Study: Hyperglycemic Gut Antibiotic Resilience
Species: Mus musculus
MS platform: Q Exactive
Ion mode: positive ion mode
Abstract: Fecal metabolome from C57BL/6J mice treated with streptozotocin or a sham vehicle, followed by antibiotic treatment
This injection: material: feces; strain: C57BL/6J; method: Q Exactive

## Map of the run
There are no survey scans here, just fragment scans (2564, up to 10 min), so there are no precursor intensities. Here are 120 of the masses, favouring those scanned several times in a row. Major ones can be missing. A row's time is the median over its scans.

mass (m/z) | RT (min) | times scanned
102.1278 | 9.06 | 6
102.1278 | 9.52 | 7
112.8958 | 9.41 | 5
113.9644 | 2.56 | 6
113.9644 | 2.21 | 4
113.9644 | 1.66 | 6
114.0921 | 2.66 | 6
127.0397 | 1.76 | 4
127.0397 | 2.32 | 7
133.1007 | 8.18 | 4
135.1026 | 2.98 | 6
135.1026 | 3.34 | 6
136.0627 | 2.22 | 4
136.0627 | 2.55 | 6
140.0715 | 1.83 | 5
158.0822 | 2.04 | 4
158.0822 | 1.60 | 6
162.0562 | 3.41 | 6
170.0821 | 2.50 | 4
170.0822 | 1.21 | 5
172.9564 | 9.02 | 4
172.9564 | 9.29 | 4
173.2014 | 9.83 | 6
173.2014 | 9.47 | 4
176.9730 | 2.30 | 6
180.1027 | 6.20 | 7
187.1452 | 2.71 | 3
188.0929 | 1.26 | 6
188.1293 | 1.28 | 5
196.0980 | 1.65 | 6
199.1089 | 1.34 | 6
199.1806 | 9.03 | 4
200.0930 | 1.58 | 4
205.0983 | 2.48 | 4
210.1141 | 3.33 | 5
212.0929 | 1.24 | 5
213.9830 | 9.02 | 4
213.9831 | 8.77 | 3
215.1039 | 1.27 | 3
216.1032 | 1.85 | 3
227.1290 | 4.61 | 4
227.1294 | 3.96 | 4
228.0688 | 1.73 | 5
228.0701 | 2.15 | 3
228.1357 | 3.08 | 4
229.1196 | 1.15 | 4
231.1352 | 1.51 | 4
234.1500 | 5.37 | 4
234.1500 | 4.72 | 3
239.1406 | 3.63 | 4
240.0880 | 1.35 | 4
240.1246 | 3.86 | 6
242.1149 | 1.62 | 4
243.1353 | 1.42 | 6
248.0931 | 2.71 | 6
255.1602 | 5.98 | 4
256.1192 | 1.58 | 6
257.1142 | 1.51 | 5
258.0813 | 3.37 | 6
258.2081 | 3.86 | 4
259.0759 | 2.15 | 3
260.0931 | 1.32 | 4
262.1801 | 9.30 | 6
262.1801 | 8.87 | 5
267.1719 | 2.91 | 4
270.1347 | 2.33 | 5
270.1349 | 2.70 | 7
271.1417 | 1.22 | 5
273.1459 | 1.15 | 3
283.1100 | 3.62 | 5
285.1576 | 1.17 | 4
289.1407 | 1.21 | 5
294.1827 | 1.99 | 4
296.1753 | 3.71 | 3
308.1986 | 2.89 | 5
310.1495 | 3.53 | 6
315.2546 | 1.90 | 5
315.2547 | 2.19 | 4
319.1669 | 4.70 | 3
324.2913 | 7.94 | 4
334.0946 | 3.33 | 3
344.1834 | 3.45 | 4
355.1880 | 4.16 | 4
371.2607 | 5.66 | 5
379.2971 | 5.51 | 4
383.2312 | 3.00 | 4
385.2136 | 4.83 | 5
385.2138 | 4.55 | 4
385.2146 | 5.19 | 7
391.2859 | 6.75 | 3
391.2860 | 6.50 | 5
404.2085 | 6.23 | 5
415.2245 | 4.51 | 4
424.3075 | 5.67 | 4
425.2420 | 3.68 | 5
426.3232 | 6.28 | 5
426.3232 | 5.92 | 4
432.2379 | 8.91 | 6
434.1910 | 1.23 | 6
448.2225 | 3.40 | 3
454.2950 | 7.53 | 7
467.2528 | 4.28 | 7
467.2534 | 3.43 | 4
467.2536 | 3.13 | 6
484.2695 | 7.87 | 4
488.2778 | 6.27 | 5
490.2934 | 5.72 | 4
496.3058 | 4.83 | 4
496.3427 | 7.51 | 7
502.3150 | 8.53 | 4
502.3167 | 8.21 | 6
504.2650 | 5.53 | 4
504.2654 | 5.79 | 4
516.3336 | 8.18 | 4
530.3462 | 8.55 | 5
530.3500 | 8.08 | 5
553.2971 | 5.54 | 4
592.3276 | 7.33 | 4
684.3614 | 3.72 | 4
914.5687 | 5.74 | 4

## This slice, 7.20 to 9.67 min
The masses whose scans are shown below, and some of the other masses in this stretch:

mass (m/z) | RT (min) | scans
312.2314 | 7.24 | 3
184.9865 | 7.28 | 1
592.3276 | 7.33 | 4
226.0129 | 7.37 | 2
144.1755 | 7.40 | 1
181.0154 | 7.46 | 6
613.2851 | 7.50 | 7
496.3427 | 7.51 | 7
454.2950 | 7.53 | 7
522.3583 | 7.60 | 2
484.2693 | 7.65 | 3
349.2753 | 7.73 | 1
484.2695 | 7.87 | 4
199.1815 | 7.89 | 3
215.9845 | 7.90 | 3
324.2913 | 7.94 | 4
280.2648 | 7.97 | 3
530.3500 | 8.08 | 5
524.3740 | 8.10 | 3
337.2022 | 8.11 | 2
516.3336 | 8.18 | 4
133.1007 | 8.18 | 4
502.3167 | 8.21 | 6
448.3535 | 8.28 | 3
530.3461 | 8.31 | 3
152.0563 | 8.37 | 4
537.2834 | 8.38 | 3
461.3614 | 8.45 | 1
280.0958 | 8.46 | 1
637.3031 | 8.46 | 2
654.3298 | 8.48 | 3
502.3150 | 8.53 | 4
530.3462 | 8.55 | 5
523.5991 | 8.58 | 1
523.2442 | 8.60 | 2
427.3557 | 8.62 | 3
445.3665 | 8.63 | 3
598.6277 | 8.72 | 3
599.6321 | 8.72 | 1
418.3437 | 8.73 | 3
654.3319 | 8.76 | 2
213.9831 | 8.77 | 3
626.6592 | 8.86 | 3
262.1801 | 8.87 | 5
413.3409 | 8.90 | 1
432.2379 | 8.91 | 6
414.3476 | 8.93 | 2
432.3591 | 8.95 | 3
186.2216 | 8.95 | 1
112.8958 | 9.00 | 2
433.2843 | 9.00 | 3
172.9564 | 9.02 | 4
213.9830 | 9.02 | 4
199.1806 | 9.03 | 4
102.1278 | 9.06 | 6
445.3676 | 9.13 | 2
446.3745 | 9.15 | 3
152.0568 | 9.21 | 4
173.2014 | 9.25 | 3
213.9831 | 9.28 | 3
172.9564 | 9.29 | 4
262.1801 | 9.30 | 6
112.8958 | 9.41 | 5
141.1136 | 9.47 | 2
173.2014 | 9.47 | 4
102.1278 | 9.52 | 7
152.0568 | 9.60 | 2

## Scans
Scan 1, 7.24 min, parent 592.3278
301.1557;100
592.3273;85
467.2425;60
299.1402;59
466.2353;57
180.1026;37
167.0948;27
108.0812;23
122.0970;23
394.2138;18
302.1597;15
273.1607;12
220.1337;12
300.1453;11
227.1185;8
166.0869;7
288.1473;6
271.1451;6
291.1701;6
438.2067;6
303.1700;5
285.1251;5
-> By mass alone: 122.0970 C8H12N+, 108.0812 C7H10N+. No formula scored well. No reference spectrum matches.

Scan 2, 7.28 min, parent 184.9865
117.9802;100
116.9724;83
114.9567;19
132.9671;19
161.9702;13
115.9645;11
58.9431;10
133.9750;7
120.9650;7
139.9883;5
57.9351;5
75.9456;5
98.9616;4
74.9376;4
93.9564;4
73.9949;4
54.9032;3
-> Reads as inorganic or metal-containing ion.

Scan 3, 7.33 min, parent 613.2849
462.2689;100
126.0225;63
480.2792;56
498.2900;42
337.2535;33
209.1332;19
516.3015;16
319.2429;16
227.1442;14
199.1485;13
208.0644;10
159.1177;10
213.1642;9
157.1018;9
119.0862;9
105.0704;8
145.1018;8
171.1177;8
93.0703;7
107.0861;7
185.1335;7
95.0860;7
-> Tentatively 3-Sulfocholyltaurine, CC(CCC(=O)NCCS(=O)(=O)O)C1CCC2C3C(O)CC4CC(OS(=O)(=O)O)CCC4(C)C3CC(O)C12C or a related isomer (C26H45NO10S2, [M+NH4]+).
Structure candidates for C26H45NO10S2 [M+NH4]+, most likely first:
  3-Sulfocholyltaurine, CC(CCC(=O)NCCS(=O)(=O)O)C1CCC2C3C(O)CC4CC(OS(=O)(=O)O)CCC4(C)C3CC(O)C12C, p=0.26
  CC(CCC(=O)NCCS(=O)(=O)O)C1CCC2C3C(OS(=O)(=O)O)CC4CC(O)CCC4(C)C3CC(O)C12C, p=0.16
  something else, p=0.58
Fragment ions:
  516.3015 C26H46NO7S+ loss of H3NO3S
  227.1442 C16H19O+
  213.1642 C16H21+
  208.0644 C7H14NO4S+
  199.1485 C15H19+
  185.1335 C14H17+
  171.1177 C13H15+
  159.1177 C12H15+
  157.1018 C12H13+
  145.1018 C11H13+
  126.0225 C2H8NO3S+
  119.0862 C9H11+
  107.0861 C8H11+
  105.0704 C8H9+
  95.0860 C7H11+
  93.0703 C7H9+

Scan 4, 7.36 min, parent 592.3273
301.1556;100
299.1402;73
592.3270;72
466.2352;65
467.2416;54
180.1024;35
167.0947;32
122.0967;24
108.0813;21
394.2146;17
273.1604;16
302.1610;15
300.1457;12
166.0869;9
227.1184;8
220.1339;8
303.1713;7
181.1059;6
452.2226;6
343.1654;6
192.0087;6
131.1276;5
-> By mass alone: 122.0967 C8H12N+, 108.0813 C7H10N+. No formula scored well. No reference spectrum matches.

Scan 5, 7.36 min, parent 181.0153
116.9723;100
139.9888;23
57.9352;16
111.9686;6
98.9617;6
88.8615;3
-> Reads as inorganic or metal-containing ion.

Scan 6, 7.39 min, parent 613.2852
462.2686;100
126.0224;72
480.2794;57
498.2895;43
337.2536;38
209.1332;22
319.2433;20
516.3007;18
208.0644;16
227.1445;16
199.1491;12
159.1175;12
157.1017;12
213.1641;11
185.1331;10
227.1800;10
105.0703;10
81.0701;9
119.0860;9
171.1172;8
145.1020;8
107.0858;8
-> Tentatively 3-Sulfocholyltaurine, CC(CCC(=O)NCCS(=O)(=O)O)C1CCC2C3C(O)CC4CC(OS(=O)(=O)O)CCC4(C)C3CC(O)C12C or a related isomer (C26H45NO10S2, [M+NH4]+). Class: Steroids and steroid derivatives.
Structure candidates for C26H45NO10S2 [M+NH4]+, most likely first:
  3-Sulfocholyltaurine, CC(CCC(=O)NCCS(=O)(=O)O)C1CCC2C3C(O)CC4CC(OS(=O)(=O)O)CCC4(C)C3CC(O)C12C, p=0.26
  CC(CCC(=O)NCCS(=O)(=O)O)C1CCC2C3C(OS(=O)(=O)O)CC4CC(O)CCC4(C)C3CC(O)C12C, p=0.16
  something else, p=0.58
Fragment ions:
  516.3007 C26H46NO7S+ loss of H3NO3S
  227.1800 C17H23+
  227.1445 C16H19O+
  213.1641 C16H21+
  208.0644 C7H14NO4S+
  199.1491 C15H19+
  185.1331 C14H17+
  171.1172 C13H15+
  159.1175 C12H15+
  157.1017 C12H13+
  145.1020 C11H13+
  126.0224 C2H8NO3S+
  119.0860 C9H11+
  107.0858 C8H11+
  105.0703 C8H9+
  81.0701 C6H9+

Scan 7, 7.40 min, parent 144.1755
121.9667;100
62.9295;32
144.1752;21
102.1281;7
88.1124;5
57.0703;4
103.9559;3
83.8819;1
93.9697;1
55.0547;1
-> Tentative composition C9H22N+. Much of the strong signal is not assigned to this ion.

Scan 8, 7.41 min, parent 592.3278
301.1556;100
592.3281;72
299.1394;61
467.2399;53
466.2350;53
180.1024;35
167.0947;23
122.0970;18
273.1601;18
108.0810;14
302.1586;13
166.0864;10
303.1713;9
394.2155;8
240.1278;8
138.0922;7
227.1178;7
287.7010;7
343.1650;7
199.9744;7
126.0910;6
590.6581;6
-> By mass alone: 138.0922 C8H12NO+, 122.0970 C8H12N+, 108.0810 C7H10N+. No formula scored well. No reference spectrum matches.

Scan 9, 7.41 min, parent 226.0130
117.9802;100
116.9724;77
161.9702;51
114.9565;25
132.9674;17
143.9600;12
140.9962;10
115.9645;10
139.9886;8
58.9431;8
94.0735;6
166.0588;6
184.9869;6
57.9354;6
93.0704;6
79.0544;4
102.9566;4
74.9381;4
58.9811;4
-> Reads as inorganic or metal-containing ion.

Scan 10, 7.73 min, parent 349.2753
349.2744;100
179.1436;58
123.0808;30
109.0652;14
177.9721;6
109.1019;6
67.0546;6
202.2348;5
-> Ion formula C22H37O3+; adduct and structure open.
Fragment ions:
  349.2744 precursor
  179.1436 C12H19O+
  123.0808 C8H11O+
  109.1019 C8H13+
  109.0652 C7H9O+
  67.0546 C5H7+

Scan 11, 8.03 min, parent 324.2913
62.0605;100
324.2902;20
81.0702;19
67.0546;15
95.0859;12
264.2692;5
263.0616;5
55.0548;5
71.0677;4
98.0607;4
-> Fragments are those of a N-acylethanolamine. Mass fits NAE 18:2, C20H37NO2, as [M+H]+.
Fragment ions:
  324.2902 precursor
  264.2692 C18H34N+ loss of C2H4O2
  98.0607 C5H8NO+
  95.0859 C7H11+
  81.0702 C6H9+
  67.0546 C5H7+
  62.0605 C2H8NO+
  55.0548 C4H7+

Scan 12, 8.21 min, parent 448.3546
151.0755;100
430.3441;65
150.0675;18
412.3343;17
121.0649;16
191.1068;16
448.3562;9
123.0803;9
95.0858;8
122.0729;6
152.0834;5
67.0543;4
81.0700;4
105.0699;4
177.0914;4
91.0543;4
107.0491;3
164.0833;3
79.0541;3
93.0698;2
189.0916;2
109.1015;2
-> Formula C26H45N3O3 ([M+H]+), rings plus double bonds: 6. No structure assigned.
Fragment ions:
  448.3562 precursor
  430.3441 C26H44N3O2+ loss of H2O
  412.3343 C26H42N3O+ loss of 2 H2O
  191.1068 C12H15O2+
  152.0834 C7H10N3O+
  151.0755 C9H11O2+
  150.0675 C7H8N3O+
  123.0803 C8H11O+
  121.0649 C8H9O+
  95.0858 C7H11+
  67.0543 C5H7+

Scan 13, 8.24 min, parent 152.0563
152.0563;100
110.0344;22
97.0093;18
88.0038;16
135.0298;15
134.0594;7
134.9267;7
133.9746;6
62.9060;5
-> Tentative composition C4H10NO5+. This scan alone may not settle the call.

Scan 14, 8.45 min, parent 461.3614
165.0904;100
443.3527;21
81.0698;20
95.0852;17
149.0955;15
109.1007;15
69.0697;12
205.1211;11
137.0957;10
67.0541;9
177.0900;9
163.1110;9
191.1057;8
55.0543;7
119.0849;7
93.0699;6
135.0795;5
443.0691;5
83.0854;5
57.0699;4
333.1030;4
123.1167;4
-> By mass alone: 95.0852 C7H11+, 93.0699 C7H9+, 81.0698 C6H9+, 69.0697 C5H9+, 67.0541 C5H7+, 55.0543 C4H7+. No formula scored well. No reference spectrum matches.

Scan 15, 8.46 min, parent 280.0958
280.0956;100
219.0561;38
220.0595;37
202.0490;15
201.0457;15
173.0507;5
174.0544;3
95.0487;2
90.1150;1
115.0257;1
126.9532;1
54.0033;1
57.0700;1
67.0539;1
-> Likely calcium adduct ion: CaC11H18N3O3+.

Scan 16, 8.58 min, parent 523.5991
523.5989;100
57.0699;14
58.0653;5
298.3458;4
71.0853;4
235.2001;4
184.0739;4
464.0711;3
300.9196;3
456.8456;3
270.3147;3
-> By mass alone: 71.0853 C5H11+, 58.0653 C3H8N+, 57.0699 C4H9+. No formula scored well. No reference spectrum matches.

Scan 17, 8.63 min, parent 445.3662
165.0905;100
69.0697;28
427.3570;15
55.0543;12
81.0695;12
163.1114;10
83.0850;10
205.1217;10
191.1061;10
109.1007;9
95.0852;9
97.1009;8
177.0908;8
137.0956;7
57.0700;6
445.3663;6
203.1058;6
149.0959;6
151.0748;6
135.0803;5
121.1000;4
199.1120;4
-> By mass alone: 97.1009 C7H13+, 95.0852 C7H11+, 81.0695 C6H9+, 69.0697 C5H9+, 57.0700 C4H9+, 55.0543 C4H7+. No formula scored well. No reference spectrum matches.

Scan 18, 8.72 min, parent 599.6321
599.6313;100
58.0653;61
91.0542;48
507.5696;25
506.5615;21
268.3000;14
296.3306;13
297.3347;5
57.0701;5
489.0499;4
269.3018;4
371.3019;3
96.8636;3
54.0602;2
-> Tentative composition C42H80N+. What was isolated is the M+1 isotope of that ion.

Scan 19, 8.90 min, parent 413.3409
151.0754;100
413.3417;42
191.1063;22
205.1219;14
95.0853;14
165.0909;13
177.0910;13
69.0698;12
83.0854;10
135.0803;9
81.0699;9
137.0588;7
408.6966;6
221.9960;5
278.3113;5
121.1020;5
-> Tentatively CC(C)=CCCC(C)CCCC(C)=CCCC1(C)CCc2cc(O)c(C)c(C)c2O1 or a related isomer (C28H44O2, [M+H]+). Class: Prenol lipids.
Structure candidates for C28H44O2 [M+H]+, most likely first:
  CC(C)=CCCC(C)CCCC(C)=CCCC1(C)CCc2cc(O)c(C)c(C)c2O1, p=0.37
  CC(=CCCC1(C)CCc2c(C)c(O)cc(C)c2O1)CCC=C(C)CCCC(C)C, p=0.20
  C=CC(C(C)CCC=C(C)CCCC(C)C)C1(C)CCc2c(C)c(O)cc(C)c2O1, p=0.03
  something else, p=0.40
Fragment ions:
  413.3417 precursor
  177.0910 C11H13O2+
  165.0909 C10H13O2+
  151.0754 C9H11O2+
  135.0803 C9H11O+
  121.1020 C9H13+
  95.0853 C7H11+
  83.0854 C6H11+
  81.0699 C6H9+
  69.0698 C5H9+

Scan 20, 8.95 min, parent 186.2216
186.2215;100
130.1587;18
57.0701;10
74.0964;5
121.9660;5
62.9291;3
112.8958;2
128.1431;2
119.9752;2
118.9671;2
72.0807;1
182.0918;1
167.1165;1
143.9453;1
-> Ion formula C12H28N+; adduct and structure open.
Fragment ions:
  186.2215 precursor
  130.1587 C8H20N+ loss of C4H8
  128.1431 C8H18N+ loss of C4H10
  74.0964 C4H12N+
  72.0807 C4H10N+
  57.0701 C4H9+

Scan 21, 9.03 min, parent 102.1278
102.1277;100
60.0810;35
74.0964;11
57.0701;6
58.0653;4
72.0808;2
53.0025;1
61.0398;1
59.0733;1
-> Ion formula C6H16N+; adduct and structure open. Class: Organonitrogen compounds.
Fragment ions:
  102.1277 precursor
  74.0964 C4H12N+ loss of C2H4
  72.0808 C4H10N+ loss of C2H6
  60.0810 C3H10N+ loss of C3H6
  58.0653 C3H8N+ loss of C3H8
  57.0701 C4H9+ loss of C2H7N

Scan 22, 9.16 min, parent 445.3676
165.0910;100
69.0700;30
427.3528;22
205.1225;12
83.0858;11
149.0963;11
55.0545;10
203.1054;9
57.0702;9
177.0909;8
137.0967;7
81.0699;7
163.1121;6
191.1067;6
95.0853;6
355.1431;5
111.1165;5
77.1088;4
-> Ion formula C29H49O3+; adduct and structure open.
Fragment ions:
  205.1225 C13H17O2+
  191.1067 C12H15O2+
  177.0909 C11H13O2+
  165.0910 C10H13O2+
  163.1121 C11H15O+
  149.0963 C10H13O+
  137.0967 C9H13O+
  111.1165 C8H15+
  95.0853 C7H11+
  83.0858 C6H11+
  81.0699 C6H9+
  69.0700 C5H9+
  57.0702 C4H9+
  55.0545 C4H7+

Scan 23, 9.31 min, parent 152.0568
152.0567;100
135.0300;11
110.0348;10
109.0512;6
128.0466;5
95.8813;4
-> Ion formula C5H6N5O+; adduct and structure open.
Fragment ions:
  152.0567 precursor
  135.0300 C5H3N4O+ loss of NH3
  110.0348 C4H4N3O+ loss of CH2N2
  109.0512 C4H5N4+ loss of HNCO

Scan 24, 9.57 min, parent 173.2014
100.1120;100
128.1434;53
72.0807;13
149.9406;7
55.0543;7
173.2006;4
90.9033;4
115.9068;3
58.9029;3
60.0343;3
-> Ion C10H25N2+, likely [M+H]+ of C10H24N2; structure open.
Fragment ions:
  173.2006 precursor
  128.1434 C8H18N+ loss of C2H7N
  100.1120 C6H14N+ loss of C4H11N
  72.0807 C4H10N+
  55.0543 C4H7+

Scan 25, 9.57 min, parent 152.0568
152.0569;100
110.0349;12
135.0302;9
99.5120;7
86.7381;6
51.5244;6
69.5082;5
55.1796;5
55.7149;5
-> Ion formula C5H6N5O+; adduct and structure open.

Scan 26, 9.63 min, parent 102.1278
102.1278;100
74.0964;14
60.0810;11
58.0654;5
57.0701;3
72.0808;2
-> Ion formula C6H16N+; adduct and structure open.
Fragment ions:
  102.1278 precursor
  74.0964 C4H12N+ loss of C2H4
  72.0808 C4H10N+ loss of C2H6
  60.0810 C3H10N+ loss of C3H6
  58.0654 C3H8N+ loss of C3H8
  57.0701 C4H9+ loss of C2H7N

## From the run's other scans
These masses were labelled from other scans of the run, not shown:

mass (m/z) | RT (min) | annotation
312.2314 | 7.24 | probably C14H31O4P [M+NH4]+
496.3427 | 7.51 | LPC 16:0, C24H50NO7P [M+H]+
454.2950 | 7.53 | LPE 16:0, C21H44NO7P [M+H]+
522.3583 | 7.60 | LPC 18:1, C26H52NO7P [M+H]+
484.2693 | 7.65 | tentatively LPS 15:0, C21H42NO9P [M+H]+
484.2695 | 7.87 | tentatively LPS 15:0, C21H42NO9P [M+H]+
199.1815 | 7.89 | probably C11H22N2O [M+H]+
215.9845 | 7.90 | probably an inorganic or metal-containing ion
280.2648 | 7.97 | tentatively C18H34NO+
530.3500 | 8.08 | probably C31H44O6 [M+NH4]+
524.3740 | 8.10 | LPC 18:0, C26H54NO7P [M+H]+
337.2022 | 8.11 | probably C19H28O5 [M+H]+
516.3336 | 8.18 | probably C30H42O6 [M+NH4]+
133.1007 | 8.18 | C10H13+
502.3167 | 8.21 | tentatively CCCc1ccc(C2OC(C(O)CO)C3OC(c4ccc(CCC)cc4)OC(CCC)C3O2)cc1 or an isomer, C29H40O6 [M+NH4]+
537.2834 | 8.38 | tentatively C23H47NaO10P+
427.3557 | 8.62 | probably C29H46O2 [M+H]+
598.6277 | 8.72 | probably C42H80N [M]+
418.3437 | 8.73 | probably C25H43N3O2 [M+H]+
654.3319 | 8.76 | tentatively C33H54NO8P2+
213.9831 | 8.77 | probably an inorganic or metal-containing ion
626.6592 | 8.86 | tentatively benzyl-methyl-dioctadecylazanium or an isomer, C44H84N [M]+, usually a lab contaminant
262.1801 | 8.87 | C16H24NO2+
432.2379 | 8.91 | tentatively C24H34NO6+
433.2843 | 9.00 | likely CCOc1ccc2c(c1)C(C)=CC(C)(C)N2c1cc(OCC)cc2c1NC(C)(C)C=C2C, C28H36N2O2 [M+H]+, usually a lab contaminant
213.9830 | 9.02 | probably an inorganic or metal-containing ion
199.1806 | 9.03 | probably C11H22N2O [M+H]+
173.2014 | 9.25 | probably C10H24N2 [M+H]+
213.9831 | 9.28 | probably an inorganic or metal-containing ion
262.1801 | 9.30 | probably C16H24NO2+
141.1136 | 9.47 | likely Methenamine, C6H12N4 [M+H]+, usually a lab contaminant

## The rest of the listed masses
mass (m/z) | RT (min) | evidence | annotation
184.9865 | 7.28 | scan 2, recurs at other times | probably an inorganic or metal-containing ion (perhaps background, or a peak's tail)
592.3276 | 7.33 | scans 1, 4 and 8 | not assigned
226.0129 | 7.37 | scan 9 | probably an inorganic or metal-containing ion
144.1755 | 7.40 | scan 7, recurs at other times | tentatively C9H22N+ (the spectrum may be mixed) (perhaps background, or a peak's tail)
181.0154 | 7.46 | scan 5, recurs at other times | probably an inorganic or metal-containing ion (perhaps background, or a peak's tail)
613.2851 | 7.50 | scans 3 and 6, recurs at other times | tentatively 3-Sulfocholyltaurine or an isomer, C26H45NO10S2 [M+NH4]+ (perhaps background, or a peak's tail)
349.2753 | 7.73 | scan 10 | C22H37O3+
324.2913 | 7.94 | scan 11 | NAE 18:2, C20H37NO2 [M+H]+
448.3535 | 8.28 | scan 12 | probably C26H45N3O3 [M+H]+
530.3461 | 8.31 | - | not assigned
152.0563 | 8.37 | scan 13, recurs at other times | tentatively C4H10NO5+ (perhaps background, or a peak's tail)
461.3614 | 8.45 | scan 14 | not assigned
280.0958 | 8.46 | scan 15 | probably a calcium adduct ion
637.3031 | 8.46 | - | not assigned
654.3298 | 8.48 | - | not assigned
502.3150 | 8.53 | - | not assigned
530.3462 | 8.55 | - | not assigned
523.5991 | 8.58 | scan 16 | not assigned
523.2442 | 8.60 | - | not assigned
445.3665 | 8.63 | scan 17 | not assigned
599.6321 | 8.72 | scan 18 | perhaps an isotope peak of C42H80N+
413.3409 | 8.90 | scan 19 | tentatively CC(C)=CCCC(C)CCCC(C)=CCCC1(C)CCc2cc(O)c(C)c(C)c2O1 or an isomer, C28H44O2 [M+H]+
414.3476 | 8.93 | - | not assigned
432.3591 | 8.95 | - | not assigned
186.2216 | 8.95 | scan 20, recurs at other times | C12H28N+ (perhaps background, or a peak's tail)
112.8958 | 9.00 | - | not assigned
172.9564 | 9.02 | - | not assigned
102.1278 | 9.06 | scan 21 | C6H16N+
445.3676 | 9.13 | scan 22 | C29H49O3+
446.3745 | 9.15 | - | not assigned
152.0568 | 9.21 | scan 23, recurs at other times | C5H6N5O+ (perhaps background, or a peak's tail)
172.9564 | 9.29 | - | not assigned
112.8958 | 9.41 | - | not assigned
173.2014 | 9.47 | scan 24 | probably C10H24N2 [M+H]+
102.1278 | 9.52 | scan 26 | C6H16N+
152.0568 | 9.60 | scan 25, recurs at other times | probably C5H6N5O+ (perhaps background, or a peak's tail)